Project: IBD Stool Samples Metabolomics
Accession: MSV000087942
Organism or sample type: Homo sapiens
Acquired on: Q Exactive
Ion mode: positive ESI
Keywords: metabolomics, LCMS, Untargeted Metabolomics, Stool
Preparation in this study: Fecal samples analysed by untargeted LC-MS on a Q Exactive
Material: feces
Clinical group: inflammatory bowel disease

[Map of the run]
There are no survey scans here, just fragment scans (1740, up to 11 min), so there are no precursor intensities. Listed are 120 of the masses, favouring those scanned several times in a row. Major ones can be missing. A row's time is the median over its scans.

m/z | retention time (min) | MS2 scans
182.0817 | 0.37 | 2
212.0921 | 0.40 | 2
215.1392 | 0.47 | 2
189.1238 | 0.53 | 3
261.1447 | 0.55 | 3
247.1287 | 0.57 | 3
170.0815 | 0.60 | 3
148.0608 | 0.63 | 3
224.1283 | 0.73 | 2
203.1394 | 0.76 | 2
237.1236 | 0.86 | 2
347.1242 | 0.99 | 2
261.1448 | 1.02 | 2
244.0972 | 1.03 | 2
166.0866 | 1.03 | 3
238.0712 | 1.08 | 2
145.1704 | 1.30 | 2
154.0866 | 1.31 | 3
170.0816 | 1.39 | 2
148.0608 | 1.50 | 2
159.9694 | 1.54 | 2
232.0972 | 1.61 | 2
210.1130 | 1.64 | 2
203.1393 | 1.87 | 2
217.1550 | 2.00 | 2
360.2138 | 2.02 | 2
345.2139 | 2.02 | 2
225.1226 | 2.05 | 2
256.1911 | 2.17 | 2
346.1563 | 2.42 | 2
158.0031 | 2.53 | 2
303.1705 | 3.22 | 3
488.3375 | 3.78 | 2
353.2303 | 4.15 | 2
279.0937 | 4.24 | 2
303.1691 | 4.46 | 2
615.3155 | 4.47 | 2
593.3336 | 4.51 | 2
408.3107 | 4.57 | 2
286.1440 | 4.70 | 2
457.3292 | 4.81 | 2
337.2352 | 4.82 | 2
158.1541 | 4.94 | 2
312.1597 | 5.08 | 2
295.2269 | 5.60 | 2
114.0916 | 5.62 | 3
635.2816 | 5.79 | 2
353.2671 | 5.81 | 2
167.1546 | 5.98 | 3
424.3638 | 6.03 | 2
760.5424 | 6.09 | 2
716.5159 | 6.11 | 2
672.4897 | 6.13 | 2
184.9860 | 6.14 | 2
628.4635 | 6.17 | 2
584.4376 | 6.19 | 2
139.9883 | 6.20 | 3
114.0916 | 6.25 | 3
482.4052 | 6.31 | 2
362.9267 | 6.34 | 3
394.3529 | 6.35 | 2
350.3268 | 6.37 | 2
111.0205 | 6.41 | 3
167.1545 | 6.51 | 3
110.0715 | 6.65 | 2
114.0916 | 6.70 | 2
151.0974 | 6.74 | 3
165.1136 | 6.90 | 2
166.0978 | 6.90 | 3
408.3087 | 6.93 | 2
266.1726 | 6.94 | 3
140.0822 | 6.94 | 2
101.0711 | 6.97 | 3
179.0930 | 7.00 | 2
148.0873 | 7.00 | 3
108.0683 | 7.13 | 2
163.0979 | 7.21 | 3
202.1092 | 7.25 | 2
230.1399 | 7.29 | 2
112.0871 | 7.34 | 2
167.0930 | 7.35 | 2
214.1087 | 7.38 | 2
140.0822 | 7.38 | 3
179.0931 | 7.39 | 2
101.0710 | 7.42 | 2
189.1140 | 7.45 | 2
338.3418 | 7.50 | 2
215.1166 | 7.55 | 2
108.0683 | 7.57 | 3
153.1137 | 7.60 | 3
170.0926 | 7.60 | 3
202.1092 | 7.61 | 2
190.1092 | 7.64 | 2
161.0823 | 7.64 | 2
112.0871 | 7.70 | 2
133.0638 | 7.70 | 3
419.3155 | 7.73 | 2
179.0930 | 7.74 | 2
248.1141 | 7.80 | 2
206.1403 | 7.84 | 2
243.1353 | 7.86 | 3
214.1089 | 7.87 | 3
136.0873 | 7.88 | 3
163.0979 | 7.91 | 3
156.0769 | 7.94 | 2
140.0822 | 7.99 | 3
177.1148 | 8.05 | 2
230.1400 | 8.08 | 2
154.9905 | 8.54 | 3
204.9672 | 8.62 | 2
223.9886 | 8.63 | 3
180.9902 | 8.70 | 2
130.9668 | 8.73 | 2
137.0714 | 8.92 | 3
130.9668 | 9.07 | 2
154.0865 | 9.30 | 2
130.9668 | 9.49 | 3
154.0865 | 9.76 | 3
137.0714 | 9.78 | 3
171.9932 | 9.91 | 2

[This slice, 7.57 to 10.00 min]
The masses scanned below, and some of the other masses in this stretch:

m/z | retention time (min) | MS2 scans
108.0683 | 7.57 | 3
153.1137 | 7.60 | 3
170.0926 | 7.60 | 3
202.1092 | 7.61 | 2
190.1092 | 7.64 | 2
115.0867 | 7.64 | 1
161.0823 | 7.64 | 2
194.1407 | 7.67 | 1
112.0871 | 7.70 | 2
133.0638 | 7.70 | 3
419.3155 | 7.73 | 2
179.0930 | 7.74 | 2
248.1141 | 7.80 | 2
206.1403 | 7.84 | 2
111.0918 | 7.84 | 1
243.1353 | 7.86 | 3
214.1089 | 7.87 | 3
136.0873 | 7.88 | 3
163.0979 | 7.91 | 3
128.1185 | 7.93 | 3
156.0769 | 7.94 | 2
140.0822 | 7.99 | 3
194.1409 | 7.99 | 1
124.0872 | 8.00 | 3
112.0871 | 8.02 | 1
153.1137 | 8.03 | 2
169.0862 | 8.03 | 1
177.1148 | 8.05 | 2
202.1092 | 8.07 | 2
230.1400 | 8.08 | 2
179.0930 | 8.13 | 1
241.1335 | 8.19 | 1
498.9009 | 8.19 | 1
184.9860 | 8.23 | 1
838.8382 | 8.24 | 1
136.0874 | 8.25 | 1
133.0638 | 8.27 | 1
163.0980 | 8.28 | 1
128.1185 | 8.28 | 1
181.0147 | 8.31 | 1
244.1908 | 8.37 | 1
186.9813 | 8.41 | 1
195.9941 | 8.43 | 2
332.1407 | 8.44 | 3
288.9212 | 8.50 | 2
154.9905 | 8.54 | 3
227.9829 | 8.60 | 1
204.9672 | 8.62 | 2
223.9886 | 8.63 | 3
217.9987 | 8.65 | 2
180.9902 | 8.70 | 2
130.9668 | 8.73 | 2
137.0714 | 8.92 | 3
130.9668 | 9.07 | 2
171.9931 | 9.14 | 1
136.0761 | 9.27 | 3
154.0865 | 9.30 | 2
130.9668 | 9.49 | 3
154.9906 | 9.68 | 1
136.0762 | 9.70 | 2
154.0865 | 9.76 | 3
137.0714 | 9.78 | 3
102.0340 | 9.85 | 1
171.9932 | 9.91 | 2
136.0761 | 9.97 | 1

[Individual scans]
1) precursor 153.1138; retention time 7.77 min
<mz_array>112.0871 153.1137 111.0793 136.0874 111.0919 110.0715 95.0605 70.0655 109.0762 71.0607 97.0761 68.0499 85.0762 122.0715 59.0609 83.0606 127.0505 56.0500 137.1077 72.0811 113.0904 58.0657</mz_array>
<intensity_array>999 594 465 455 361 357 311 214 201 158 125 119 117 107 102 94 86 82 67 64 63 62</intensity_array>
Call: Ion formula C7H13N4+; adduct and structure open.
Peaks: 153.1137 C7H13N4+ (precursor) | 136.0874 C7H10N3+ (loss of NH3) | 122.0715 C6H8N3+ (loss of CH5N) | 112.0871 C5H10N3+ (loss of C2H3N) | 111.0919 C6H11N2+ (loss of CH2N2) | 110.0715 C5H8N3+ (loss of C2H5N) | 109.0762 C6H9N2+ (loss of CH4N2) | 97.0761 C5H9N2+ (loss of C2H4N2) | 95.0605 C5H7N2+ (loss of C2H6N2) | 85.0762 C4H9N2+ (loss of C3H4N2) | 83.0606 C4H7N2+ (loss of C3H6N2) | 72.0811 C4H10N+ (loss of C3H3N3) | 71.0607 C3H7N2+ (loss of C4H6N2) | 70.0655 C4H8N+ (loss of C3H5N3) | 68.0499 C4H6N+ (loss of C3H7N3) | 59.0609 C2H7N2+ (loss of C5H6N2) | 58.0657 C3H8N+ (loss of C4H5N3) | 56.0500 C3H6N+ (loss of C4H7N3)

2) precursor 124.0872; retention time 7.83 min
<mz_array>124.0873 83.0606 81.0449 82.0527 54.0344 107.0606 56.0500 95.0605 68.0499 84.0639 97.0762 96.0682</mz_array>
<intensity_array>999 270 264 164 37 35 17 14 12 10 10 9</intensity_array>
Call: Ion formula C6H10N3+; adduct and structure open.
Peaks: 124.0873 C6H10N3+ (precursor) | 107.0606 C6H7N2+ (loss of NH3) | 95.0605 C5H7N2+ (loss of CH3N) | 83.0606 C4H7N2+ (loss of C2H3N) | 81.0449 C4H5N2+ (loss of C2H5N) | 68.0499 C4H6N+ (loss of C2H4N2) | 56.0500 C3H6N+ (loss of C3H4N2) | 54.0344 C3H4N+ (loss of C3H6N2)

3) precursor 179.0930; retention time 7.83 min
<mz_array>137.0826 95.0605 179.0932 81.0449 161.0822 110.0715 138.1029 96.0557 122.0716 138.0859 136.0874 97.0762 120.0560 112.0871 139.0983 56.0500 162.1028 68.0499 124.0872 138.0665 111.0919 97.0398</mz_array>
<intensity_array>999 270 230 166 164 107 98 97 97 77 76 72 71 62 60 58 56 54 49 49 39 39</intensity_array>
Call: Ion formula C8H11N4O+; adduct and structure open.
Peaks: 179.0932 C8H11N4O+ (precursor) | 161.0822 C8H9N4+ (loss of H2O) | 138.0665 C6H8N3O+ (loss of C2H3N) | 137.0826 C6H9N4+ (loss of C2H2O) | 136.0874 C7H10N3+ (loss of HNCO) | 124.0872 C6H10N3+ (loss of C2HNO) | 122.0716 C6H8N3+ (loss of C2H3NO) | 120.0560 C6H6N3+ (loss of C2H5NO) | 112.0871 C5H10N3+ (loss of C3HNO) | 110.0715 C5H8N3+ (loss of C3H3NO) | 97.0762 C5H9N2+ (loss of C3H2N2O) | 96.0557 C4H6N3+ (loss of C4H5NO) | 95.0605 C5H7N2+ (loss of C3H4N2O) | 81.0449 C4H5N2+ (loss of C4H6N2O) | 68.0499 C4H6N+ | 56.0500 C3H6N+

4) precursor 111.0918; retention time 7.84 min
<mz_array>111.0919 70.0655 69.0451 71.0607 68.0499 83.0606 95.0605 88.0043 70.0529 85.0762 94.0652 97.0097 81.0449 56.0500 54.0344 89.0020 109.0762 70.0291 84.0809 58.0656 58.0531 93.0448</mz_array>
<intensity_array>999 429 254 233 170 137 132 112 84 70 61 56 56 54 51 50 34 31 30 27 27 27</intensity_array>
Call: Ion formula C6H11N2+; adduct and structure open.
Peaks: 111.0919 C6H11N2+ (precursor) | 95.0605 C5H7N2+ (loss of CH4) | 94.0652 C6H8N+ (loss of NH3) | 85.0762 C4H9N2+ (loss of C2H2) | 84.0809 C5H10N+ (loss of HCN) | 83.0606 C4H7N2+ (loss of C2H4) | 81.0449 C4H5N2+ (loss of C2H6) | 71.0607 C3H7N2+ (loss of C3H4) | 70.0655 C4H8N+ (loss of C2H3N) | 69.0451 C3H5N2+ (loss of C3H6) | 68.0499 C4H6N+ (loss of C2H5N) | 58.0656 C3H8N+ (loss of C3H3N) | 56.0500 C3H6N+ (loss of C3H5N) | 54.0344 C3H4N+ (loss of C3H7N)

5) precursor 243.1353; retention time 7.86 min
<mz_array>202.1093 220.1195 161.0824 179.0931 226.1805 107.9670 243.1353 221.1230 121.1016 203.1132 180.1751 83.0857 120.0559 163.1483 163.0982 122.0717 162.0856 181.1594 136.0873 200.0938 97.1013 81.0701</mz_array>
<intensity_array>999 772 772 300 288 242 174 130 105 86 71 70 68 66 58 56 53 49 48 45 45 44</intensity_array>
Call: Ion formula C12H15N6+; adduct and structure open. Another ion of the same compound would help confirm this.
Peaks: 243.1353 C12H15N6+ (precursor) | 202.1093 C10H12N5+ (loss of C2H3N) | 200.0938 C10H10N5+ (loss of C2H5N) | 163.0982 C8H11N4+ (loss of C4H4N2) | 161.0824 C8H9N4+ (loss of C4H6N2) | 136.0873 C7H10N3+ | 122.0717 C6H8N3+ | 120.0559 C6H6N3+ | 83.0857 C6H11+ | 81.0701 C6H9+

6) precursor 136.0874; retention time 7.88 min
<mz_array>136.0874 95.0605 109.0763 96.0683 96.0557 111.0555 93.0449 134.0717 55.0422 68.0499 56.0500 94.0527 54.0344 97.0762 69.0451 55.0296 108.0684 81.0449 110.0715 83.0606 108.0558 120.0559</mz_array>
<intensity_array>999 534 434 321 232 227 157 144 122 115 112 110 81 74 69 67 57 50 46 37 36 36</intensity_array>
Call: Ion formula C7H10N3+; adduct and structure open.
Peaks: 136.0874 C7H10N3+ (precursor) | 120.0559 C6H6N3+ (loss of CH4) | 110.0715 C5H8N3+ (loss of C2H2) | 109.0763 C6H9N2+ (loss of HCN) | 108.0684 C6H8N2+• | 108.0558 C5H6N3+ (loss of C2H4) | 97.0762 C5H9N2+ (loss of C2HN) | 96.0557 C4H6N3+ (loss of C3H4) | 95.0605 C5H7N2+ (loss of C2H3N) | 94.0527 C5H6N2+• | 93.0449 C5H5N2+ (loss of C2H5N) | 83.0606 C4H7N2+ (loss of C3H3N) | 81.0449 C4H5N2+ (loss of C3H5N) | 69.0451 C3H5N2+ (loss of C4H5N) | 68.0499 C4H6N+ (loss of C3H4N2) | 56.0500 C3H6N+ (loss of C4H4N2) | 55.0296 C2H3N2+ (loss of C5H7N) | 54.0344 C3H4N+ (loss of C4H6N2)

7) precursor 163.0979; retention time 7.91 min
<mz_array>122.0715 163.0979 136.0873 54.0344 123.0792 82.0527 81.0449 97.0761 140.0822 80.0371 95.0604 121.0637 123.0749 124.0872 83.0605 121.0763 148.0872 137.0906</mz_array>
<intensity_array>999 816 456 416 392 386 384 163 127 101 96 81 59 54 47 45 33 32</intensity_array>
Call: Ion formula C8H11N4+; adduct and structure open.
Peaks: 163.0979 C8H11N4+ (precursor) | 136.0873 C7H10N3+ (loss of HCN) | 124.0872 C6H10N3+ (loss of C2HN) | 123.0792 C6H9N3+• | 122.0715 C6H8N3+ (loss of C2H3N) | 121.0763 C7H9N2+ (loss of CH2N2) | 97.0761 C5H9N2+ (loss of C3H2N2) | 95.0604 C5H7N2+ (loss of C3H4N2) | 83.0605 C4H7N2+ (loss of C4H4N2) | 81.0449 C4H5N2+ (loss of C4H6N2) | 80.0371 C4H4N2+• | 54.0344 C3H4N+

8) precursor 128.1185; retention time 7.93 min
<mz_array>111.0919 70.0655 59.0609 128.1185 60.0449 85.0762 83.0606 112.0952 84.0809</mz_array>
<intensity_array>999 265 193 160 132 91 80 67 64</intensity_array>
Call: Ion formula C6H14N3+; adduct and structure open.
Peaks: 128.1185 C6H14N3+ (precursor) | 111.0919 C6H11N2+ (loss of NH3) | 85.0762 C4H9N2+ (loss of C2H5N) | 84.0809 C5H10N+ (loss of CH4N2) | 83.0606 C4H7N2+ (loss of C2H7N) | 70.0655 C4H8N+ (loss of C2H6N2) | 59.0609 C2H7N2+ (loss of C4H7N)
Ranked candidates for C6H13N3 [M+H]+: 2-(2-methyl-4,5-dihydroimidazol-1-yl)ethanamine, CC1=NCCN1CCN (10%) | something else (90%)

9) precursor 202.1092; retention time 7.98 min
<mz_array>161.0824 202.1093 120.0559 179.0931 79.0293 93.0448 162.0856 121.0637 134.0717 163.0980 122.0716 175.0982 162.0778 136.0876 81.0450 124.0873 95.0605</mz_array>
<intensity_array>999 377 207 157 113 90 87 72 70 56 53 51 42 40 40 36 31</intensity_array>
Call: Ion formula C10H12N5+; adduct and structure open.
Peaks: 202.1093 C10H12N5+ (precursor) | 175.0982 C9H11N4+ (loss of HCN) | 163.0980 C8H11N4+ (loss of C2HN) | 162.0778 C7H8N5+ (loss of C3H4) | 161.0824 C8H9N4+ (loss of C2H3N) | 136.0876 C7H10N3+ (loss of C3H2N2) | 134.0717 C7H8N3+ (loss of C3H4N2) | 122.0716 C6H8N3+ (loss of C4H4N2) | 120.0559 C6H6N3+ (loss of C4H6N2) | 93.0448 C5H5N2+ | 81.0450 C4H5N2+ | 79.0293 C4H3N2+

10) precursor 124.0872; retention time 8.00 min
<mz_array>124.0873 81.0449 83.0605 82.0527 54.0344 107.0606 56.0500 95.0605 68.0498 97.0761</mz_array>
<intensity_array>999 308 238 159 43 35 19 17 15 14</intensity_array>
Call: Ion formula C6H10N3+; adduct and structure open.
Peaks: 124.0873 C6H10N3+ (precursor) | 107.0606 C6H7N2+ (loss of NH3) | 97.0761 C5H9N2+ (loss of HCN) | 95.0605 C5H7N2+ (loss of CH3N) | 83.0605 C4H7N2+ (loss of C2H3N) | 81.0449 C4H5N2+ (loss of C2H5N) | 68.0498 C4H6N+ (loss of C2H4N2) | 56.0500 C3H6N+ (loss of C3H4N2) | 54.0344 C3H4N+ (loss of C3H6N2)

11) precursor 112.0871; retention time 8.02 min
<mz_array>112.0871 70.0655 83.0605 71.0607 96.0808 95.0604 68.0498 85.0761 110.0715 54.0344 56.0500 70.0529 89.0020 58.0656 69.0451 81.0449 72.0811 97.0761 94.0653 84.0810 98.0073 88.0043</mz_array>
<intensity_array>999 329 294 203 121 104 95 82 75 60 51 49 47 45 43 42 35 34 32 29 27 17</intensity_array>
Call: Ion formula C5H10N3+; adduct and structure open.
Peaks: 112.0871 C5H10N3+ (precursor) | 95.0604 C5H7N2+ (loss of NH3) | 85.0761 C4H9N2+ (loss of HCN) | 83.0605 C4H7N2+ (loss of CH3N) | 81.0449 C4H5N2+ (loss of CH5N) | 72.0811 C4H10N+ (loss of CN2) | 71.0607 C3H7N2+ (loss of C2H3N) | 70.0655 C4H8N+ (loss of CH2N2) | 69.0451 C3H5N2+ (loss of C2H5N) | 68.0498 C4H6N+ (loss of CH4N2) | 58.0656 C3H8N+ (loss of C2H2N2) | 56.0500 C3H6N+ (loss of C2H4N2) | 54.0344 C3H4N+ (loss of C2H6N2)

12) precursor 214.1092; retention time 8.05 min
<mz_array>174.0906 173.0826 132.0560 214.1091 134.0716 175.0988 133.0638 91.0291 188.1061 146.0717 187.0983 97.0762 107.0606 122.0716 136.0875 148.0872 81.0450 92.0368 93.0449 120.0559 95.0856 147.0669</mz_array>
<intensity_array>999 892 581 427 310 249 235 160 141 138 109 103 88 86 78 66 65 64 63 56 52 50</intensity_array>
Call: Ion formula C11H12N5+; adduct and structure open.
Peaks: 214.1091 C11H12N5+ (precursor) | 188.1061 C10H12N4+• | 187.0983 C10H11N4+ (loss of HCN) | 175.0988 C9H11N4+ (loss of C2HN) | 174.0906 C9H10N4+• | 173.0826 C9H9N4+ (loss of C2H3N) | 148.0872 C8H10N3+ (loss of C3H2N2) | 147.0669 C7H7N4+ (loss of C4H5N) | 146.0717 C8H8N3+ (loss of C3H4N2) | 136.0875 C7H10N3+ (loss of C4H2N2) | 134.0716 C7H8N3+ (loss of C4H4N2) | 133.0638 C7H7N3+• | 132.0560 C7H6N3+ (loss of C4H6N2) | 122.0716 C6H8N3+ (loss of C5H4N2) | 120.0559 C6H6N3+ (loss of C5H6N2) | 107.0606 C6H7N2+ | 97.0762 C5H9N2+ | 93.0449 C5H5N2+ | 91.0291 C5H3N2+ | 81.0450 C4H5N2+

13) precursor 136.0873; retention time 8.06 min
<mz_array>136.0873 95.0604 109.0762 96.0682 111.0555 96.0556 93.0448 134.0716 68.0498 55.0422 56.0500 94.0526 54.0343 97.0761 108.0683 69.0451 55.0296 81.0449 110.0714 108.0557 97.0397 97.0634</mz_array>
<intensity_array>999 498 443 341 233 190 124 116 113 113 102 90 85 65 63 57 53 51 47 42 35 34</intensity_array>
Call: Ion formula C7H10N3+; adduct and structure open.
Peaks: 136.0873 C7H10N3+ (precursor) | 110.0714 C5H8N3+ (loss of C2H2) | 109.0762 C6H9N2+ (loss of HCN) | 108.0683 C6H8N2+• | 108.0557 C5H6N3+ (loss of C2H4) | 97.0761 C5H9N2+ (loss of C2HN) | 96.0556 C4H6N3+ (loss of C3H4) | 95.0604 C5H7N2+ (loss of C2H3N) | 94.0526 C5H6N2+• | 93.0448 C5H5N2+ (loss of C2H5N) | 81.0449 C4H5N2+ (loss of C3H5N) | 69.0451 C3H5N2+ (loss of C4H5N) | 68.0498 C4H6N+ (loss of C3H4N2) | 56.0500 C3H6N+ (loss of C4H4N2) | 55.0296 C2H3N2+ (loss of C5H7N) | 54.0343 C3H4N+ (loss of C4H6N2)

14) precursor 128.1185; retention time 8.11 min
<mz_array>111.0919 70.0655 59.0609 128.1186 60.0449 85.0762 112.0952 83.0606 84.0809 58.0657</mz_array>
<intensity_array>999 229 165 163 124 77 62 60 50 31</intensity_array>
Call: Ion formula C6H14N3+; adduct and structure open.
Peaks: 128.1186 C6H14N3+ (precursor) | 111.0919 C6H11N2+ (loss of NH3) | 85.0762 C4H9N2+ (loss of C2H5N) | 84.0809 C5H10N+ (loss of CH4N2) | 83.0606 C4H7N2+ (loss of C2H7N) | 70.0655 C4H8N+ (loss of C2H6N2) | 59.0609 C2H7N2+ (loss of C4H7N)
Ranked candidates for C6H13N3 [M+H]+: 2-(2-methyl-4,5-dihydroimidazol-1-yl)ethanamine, CC1=NCCN1CCN (10%) | something else (90%)

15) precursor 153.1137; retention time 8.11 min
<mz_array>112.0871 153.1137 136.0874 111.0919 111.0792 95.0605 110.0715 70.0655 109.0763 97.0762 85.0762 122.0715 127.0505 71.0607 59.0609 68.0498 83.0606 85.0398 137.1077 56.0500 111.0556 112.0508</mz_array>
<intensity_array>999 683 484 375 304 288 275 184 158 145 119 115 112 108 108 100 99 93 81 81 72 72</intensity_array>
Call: Ion formula C7H13N4+; adduct and structure open.
Peaks: 153.1137 C7H13N4+ (precursor) | 136.0874 C7H10N3+ (loss of NH3) | 122.0715 C6H8N3+ (loss of CH5N) | 112.0871 C5H10N3+ (loss of C2H3N) | 111.0919 C6H11N2+ (loss of CH2N2) | 110.0715 C5H8N3+ (loss of C2H5N) | 109.0763 C6H9N2+ (loss of CH4N2) | 97.0762 C5H9N2+ (loss of C2H4N2) | 95.0605 C5H7N2+ (loss of C2H6N2) | 85.0762 C4H9N2+ (loss of C3H4N2) | 83.0606 C4H7N2+ (loss of C3H6N2) | 71.0607 C3H7N2+ (loss of C4H6N2) | 70.0655 C4H8N+ (loss of C3H5N3) | 68.0498 C4H6N+ (loss of C3H7N3) | 59.0609 C2H7N2+ (loss of C5H6N2) | 56.0500 C3H6N+ (loss of C4H7N3)

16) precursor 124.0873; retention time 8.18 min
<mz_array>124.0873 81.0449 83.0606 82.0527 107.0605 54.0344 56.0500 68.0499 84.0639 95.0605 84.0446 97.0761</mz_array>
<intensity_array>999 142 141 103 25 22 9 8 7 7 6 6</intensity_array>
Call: Ion formula C6H10N3+; adduct and structure open.
Peaks: 124.0873 C6H10N3+ (precursor) | 107.0605 C6H7N2+ (loss of NH3) | 97.0761 C5H9N2+ (loss of HCN) | 95.0605 C5H7N2+ (loss of CH3N) | 83.0606 C4H7N2+ (loss of C2H3N) | 81.0449 C4H5N2+ (loss of C2H5N) | 68.0499 C4H6N+ (loss of C2H4N2) | 56.0500 C3H6N+ (loss of C3H4N2) | 54.0344 C3H4N+ (loss of C3H6N2)

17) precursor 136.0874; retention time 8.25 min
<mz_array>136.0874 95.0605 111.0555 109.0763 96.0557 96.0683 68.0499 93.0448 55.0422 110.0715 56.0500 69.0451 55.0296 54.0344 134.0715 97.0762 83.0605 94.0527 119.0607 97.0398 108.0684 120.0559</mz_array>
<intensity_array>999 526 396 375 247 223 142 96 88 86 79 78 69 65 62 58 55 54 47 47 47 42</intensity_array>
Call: Ion formula C7H10N3+; adduct and structure open.
Peaks: 136.0874 C7H10N3+ (precursor) | 120.0559 C6H6N3+ (loss of CH4) | 119.0607 C7H7N2+ (loss of NH3) | 110.0715 C5H8N3+ (loss of C2H2) | 109.0763 C6H9N2+ (loss of HCN) | 97.0762 C5H9N2+ (loss of C2HN) | 96.0557 C4H6N3+ (loss of C3H4) | 95.0605 C5H7N2+ (loss of C2H3N) | 94.0527 C5H6N2+• | 93.0448 C5H5N2+ (loss of C2H5N) | 83.0605 C4H7N2+ (loss of C3H3N) | 69.0451 C3H5N2+ (loss of C4H5N) | 68.0499 C4H6N+ (loss of C3H4N2) | 56.0500 C3H6N+ (loss of C4H4N2) | 55.0296 C2H3N2+ (loss of C5H7N) | 54.0344 C3H4N+ (loss of C4H6N2)

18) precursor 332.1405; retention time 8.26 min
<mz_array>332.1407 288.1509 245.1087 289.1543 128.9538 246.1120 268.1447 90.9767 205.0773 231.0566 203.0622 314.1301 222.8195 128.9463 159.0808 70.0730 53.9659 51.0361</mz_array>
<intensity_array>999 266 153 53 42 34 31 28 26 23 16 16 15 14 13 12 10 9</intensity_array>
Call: Ion C17H19FN3O3+, likely [M+H]+ of C17H18FN3O3; structure open.
Peaks: 332.1407 C17H19FN3O3+ (precursor) | 314.1301 C17H17FN3O2+ (loss of H2O) | 288.1509 C16H19FN3O+ (loss of CO2) | 268.1447 C16H18N3O+ (loss of CHFO2) | 231.0566 C12H8FN2O2+ | 203.0622 C11H8FN2O+ | 159.0808 C11H11O+

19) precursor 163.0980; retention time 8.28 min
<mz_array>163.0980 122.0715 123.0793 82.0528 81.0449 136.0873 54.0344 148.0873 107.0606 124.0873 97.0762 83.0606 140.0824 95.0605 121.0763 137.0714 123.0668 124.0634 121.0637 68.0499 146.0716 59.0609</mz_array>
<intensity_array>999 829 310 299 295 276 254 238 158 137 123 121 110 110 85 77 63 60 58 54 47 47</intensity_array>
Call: Ion formula C8H11N4+; adduct and structure open.
Peaks: 163.0980 C8H11N4+ (precursor) | 146.0716 C8H8N3+ (loss of NH3) | 136.0873 C7H10N3+ (loss of HCN) | 124.0873 C6H10N3+ (loss of C2HN) | 123.0793 C6H9N3+• | 123.0668 C5H7N4+ (loss of C3H4) | 122.0715 C6H8N3+ (loss of C2H3N) | 121.0763 C7H9N2+ (loss of CH2N2) | 107.0606 C6H7N2+ (loss of C2H4N2) | 97.0762 C5H9N2+ (loss of C3H2N2) | 95.0605 C5H7N2+ (loss of C3H4N2) | 83.0606 C4H7N2+ (loss of C4H4N2) | 81.0449 C4H5N2+ (loss of C4H6N2) | 68.0499 C4H6N+ (loss of C4H5N3) | 59.0609 C2H7N2+ | 54.0344 C3H4N+

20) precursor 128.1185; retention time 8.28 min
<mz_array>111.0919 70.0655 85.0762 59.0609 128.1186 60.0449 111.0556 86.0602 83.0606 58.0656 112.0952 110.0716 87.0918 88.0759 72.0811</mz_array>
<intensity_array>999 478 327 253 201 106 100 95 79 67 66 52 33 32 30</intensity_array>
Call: Ion formula C6H14N3+; adduct and structure open.
Peaks: 128.1186 C6H14N3+ (precursor) | 111.0919 C6H11N2+ (loss of NH3) | 85.0762 C4H9N2+ (loss of C2H5N) | 83.0606 C4H7N2+ (loss of C2H7N) | 70.0655 C4H8N+ (loss of C2H6N2) | 59.0609 C2H7N2+ (loss of C4H7N) | 58.0656 C3H8N+ (loss of C3H6N2)
Ranked candidates for C6H13N3 [M+H]+: 2-(2-methyl-4,5-dihydroimidazol-1-yl)ethanamine, CC1=NCCN1CCN (10%) | something else (90%)

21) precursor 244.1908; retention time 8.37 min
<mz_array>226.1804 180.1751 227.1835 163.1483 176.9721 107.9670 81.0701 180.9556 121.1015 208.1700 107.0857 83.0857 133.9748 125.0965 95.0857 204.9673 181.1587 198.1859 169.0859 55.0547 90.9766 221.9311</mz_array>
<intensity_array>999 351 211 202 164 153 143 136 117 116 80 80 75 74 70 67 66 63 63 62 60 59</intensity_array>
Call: Ion formula C13H26NO3+; adduct and structure open.
Peaks: 226.1804 C13H24NO2+ (loss of H2O) | 208.1700 C13H22NO+ (loss of 2 H2O) | 198.1859 C12H24NO+ (loss of CH2O2) | 181.1587 C12H21O+ (loss of CH5NO2) | 180.1751 C12H22N+ (loss of CH2O2 + H2O) | 163.1483 C12H19+ | 125.0965 C8H13O+ | 121.1015 C9H13+ | 107.0857 C8H11+ | 95.0857 C7H11+ | 83.0857 C6H11+ | 81.0701 C6H9+ | 55.0547 C4H7+

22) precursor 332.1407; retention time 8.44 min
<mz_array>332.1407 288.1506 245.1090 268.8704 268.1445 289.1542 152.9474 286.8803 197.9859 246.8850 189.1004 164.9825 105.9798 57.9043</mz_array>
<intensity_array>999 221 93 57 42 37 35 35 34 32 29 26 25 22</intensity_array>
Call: Ion C17H19FN3O3+, likely [M+H]+ of C17H18FN3O3; structure open.
Peaks: 332.1407 C17H19FN3O3+ (precursor) | 288.1506 C16H19FN3O+ (loss of CO2) | 268.1445 C16H18N3O+ (loss of CHFO2) | 245.1090 C14H14FN2O+ (loss of C3H5NO2)

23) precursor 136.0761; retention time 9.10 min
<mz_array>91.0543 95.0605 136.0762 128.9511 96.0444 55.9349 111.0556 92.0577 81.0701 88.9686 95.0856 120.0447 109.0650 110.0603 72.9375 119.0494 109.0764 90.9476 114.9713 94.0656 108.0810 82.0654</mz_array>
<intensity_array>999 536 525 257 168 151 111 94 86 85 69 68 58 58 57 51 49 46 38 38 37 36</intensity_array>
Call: Ion formula C8H10NO+; adduct and structure open.
Peaks: 136.0762 C8H10NO+ (precursor) | 120.0447 C7H6NO+ (loss of CH4) | 119.0494 C8H7O+ (loss of NH3) | 110.0603 C6H8NO+ (loss of C2H2) | 109.0650 C7H9O+ (loss of HCN) | 96.0444 C5H6NO+ (loss of C3H4) | 91.0543 C7H7+ (loss of CH3NO) | 81.0701 C6H9+ (loss of C2HNO)

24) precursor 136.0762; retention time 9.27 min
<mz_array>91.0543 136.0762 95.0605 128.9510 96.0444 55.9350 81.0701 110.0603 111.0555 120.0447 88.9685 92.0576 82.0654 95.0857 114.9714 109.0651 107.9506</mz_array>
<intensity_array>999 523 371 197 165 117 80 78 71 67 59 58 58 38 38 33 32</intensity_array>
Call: Ion formula C8H10NO+; adduct and structure open.
Peaks: 136.0762 C8H10NO+ (precursor) | 120.0447 C7H6NO+ (loss of CH4) | 110.0603 C6H8NO+ (loss of C2H2) | 96.0444 C5H6NO+ (loss of C3H4) | 91.0543 C7H7+ (loss of CH3NO) | 82.0654 C5H8N+ (loss of C3H2O) | 81.0701 C6H9+ (loss of C2HNO)

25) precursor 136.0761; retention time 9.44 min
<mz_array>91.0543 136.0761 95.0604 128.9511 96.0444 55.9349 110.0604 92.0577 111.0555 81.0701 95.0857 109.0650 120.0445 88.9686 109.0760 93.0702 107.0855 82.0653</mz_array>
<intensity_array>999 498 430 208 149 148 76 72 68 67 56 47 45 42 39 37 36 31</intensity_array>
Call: Ion formula C8H10NO+; adduct and structure open.
Peaks: 136.0761 C8H10NO+ (precursor) | 120.0445 C7H6NO+ (loss of CH4) | 110.0604 C6H8NO+ (loss of C2H2) | 109.0650 C7H9O+ (loss of HCN) | 96.0444 C5H6NO+ (loss of C3H4) | 91.0543 C7H7+ (loss of CH3NO) | 81.0701 C6H9+ (loss of C2HNO)

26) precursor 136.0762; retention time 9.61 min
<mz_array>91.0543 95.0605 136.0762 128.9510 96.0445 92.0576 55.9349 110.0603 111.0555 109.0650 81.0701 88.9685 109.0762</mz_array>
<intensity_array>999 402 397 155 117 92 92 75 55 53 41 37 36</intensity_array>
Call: Ion formula C8H10NO+; adduct and structure open.
Peaks: 136.0762 C8H10NO+ (precursor) | 110.0603 C6H8NO+ (loss of C2H2) | 109.0650 C7H9O+ (loss of HCN) | 96.0445 C5H6NO+ (loss of C3H4) | 91.0543 C7H7+ (loss of CH3NO) | 81.0701 C6H9+ (loss of C2HNO)

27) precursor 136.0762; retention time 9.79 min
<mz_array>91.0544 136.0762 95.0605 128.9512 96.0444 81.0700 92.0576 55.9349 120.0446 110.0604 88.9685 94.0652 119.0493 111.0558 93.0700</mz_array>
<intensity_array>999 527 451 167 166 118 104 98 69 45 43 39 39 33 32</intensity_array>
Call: Ion formula C8H10NO+; adduct and structure open.
Peaks: 136.0762 C8H10NO+ (precursor) | 120.0446 C7H6NO+ (loss of CH4) | 110.0604 C6H8NO+ (loss of C2H2) | 96.0444 C5H6NO+ (loss of C3H4) | 91.0544 C7H7+ (loss of CH3NO) | 81.0700 C6H9+ (loss of C2HNO)

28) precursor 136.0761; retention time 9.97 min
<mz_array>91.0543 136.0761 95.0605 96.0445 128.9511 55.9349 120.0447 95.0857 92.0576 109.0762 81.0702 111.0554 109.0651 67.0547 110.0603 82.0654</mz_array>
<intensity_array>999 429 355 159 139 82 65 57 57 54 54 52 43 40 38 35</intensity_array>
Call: Ion formula C8H10NO+; adduct and structure open.
Peaks: 136.0761 C8H10NO+ (precursor) | 120.0447 C7H6NO+ (loss of CH4) | 109.0651 C7H9O+ (loss of HCN) | 96.0445 C5H6NO+ (loss of C3H4) | 91.0543 C7H7+ (loss of CH3NO) | 81.0702 C6H9+ (loss of C2HNO) | 67.0547 C5H7+ (loss of C3H3NO)

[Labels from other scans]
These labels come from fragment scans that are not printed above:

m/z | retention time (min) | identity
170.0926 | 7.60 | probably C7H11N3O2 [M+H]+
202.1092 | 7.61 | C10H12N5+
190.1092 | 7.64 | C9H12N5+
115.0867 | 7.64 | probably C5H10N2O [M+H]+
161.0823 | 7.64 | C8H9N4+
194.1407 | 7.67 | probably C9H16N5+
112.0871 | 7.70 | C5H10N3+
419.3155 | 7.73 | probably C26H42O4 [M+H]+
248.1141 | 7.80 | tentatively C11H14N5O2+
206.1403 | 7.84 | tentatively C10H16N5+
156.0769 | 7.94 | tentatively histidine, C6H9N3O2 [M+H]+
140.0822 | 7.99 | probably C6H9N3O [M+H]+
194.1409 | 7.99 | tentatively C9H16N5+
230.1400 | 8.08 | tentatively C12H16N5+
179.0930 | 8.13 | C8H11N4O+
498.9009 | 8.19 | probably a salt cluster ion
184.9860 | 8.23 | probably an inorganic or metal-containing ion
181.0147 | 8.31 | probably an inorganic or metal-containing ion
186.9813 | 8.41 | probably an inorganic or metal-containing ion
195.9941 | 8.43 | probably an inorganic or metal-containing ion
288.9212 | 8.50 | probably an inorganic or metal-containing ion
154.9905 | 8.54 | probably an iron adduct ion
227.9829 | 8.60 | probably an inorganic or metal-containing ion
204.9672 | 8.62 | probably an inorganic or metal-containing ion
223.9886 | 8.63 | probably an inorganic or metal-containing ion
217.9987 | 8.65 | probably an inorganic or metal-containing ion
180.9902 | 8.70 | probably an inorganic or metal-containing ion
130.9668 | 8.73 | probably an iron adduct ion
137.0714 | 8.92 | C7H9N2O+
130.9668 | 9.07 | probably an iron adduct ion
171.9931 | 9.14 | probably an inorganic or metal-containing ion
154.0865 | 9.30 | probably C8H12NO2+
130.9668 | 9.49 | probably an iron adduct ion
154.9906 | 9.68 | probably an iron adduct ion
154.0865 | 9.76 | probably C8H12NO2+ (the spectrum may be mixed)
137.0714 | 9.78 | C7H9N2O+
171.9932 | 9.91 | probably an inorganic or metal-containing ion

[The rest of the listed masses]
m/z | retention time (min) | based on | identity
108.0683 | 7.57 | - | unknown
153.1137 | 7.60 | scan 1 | C7H13N4+
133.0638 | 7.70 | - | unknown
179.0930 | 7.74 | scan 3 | C8H11N4O+
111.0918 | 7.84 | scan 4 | C6H11N2+
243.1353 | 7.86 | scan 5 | probably C12H15N6+
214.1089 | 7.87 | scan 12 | C11H12N5+
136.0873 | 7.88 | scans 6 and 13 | C7H10N3+
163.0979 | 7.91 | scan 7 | C8H11N4+
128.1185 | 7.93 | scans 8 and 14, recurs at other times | C6H14N3+ (perhaps background, or a peak's tail)
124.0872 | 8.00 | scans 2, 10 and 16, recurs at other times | C6H10N3+ (perhaps background, or a peak's tail)
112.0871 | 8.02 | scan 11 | C5H10N3+
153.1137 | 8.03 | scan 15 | C7H13N4+
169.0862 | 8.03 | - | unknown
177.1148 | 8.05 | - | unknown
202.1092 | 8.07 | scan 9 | C10H12N5+
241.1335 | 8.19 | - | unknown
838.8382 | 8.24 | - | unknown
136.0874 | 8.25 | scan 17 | C7H10N3+
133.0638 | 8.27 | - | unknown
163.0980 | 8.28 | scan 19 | C8H11N4+
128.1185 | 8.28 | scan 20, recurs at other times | C6H14N3+ (perhaps background, or a peak's tail)
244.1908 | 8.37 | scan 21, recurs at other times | C13H26NO3+ (perhaps background, or a peak's tail)
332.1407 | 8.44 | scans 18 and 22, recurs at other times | probably C17H18FN3O3 [M+H]+ (perhaps background, or a peak's tail)
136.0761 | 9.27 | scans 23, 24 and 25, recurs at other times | C8H10NO+ (perhaps background, or a peak's tail)
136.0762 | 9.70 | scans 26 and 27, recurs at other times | C8H10NO+ (perhaps background, or a peak's tail)
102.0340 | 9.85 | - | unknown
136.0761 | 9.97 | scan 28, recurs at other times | C8H10NO+ (perhaps background, or a peak's tail)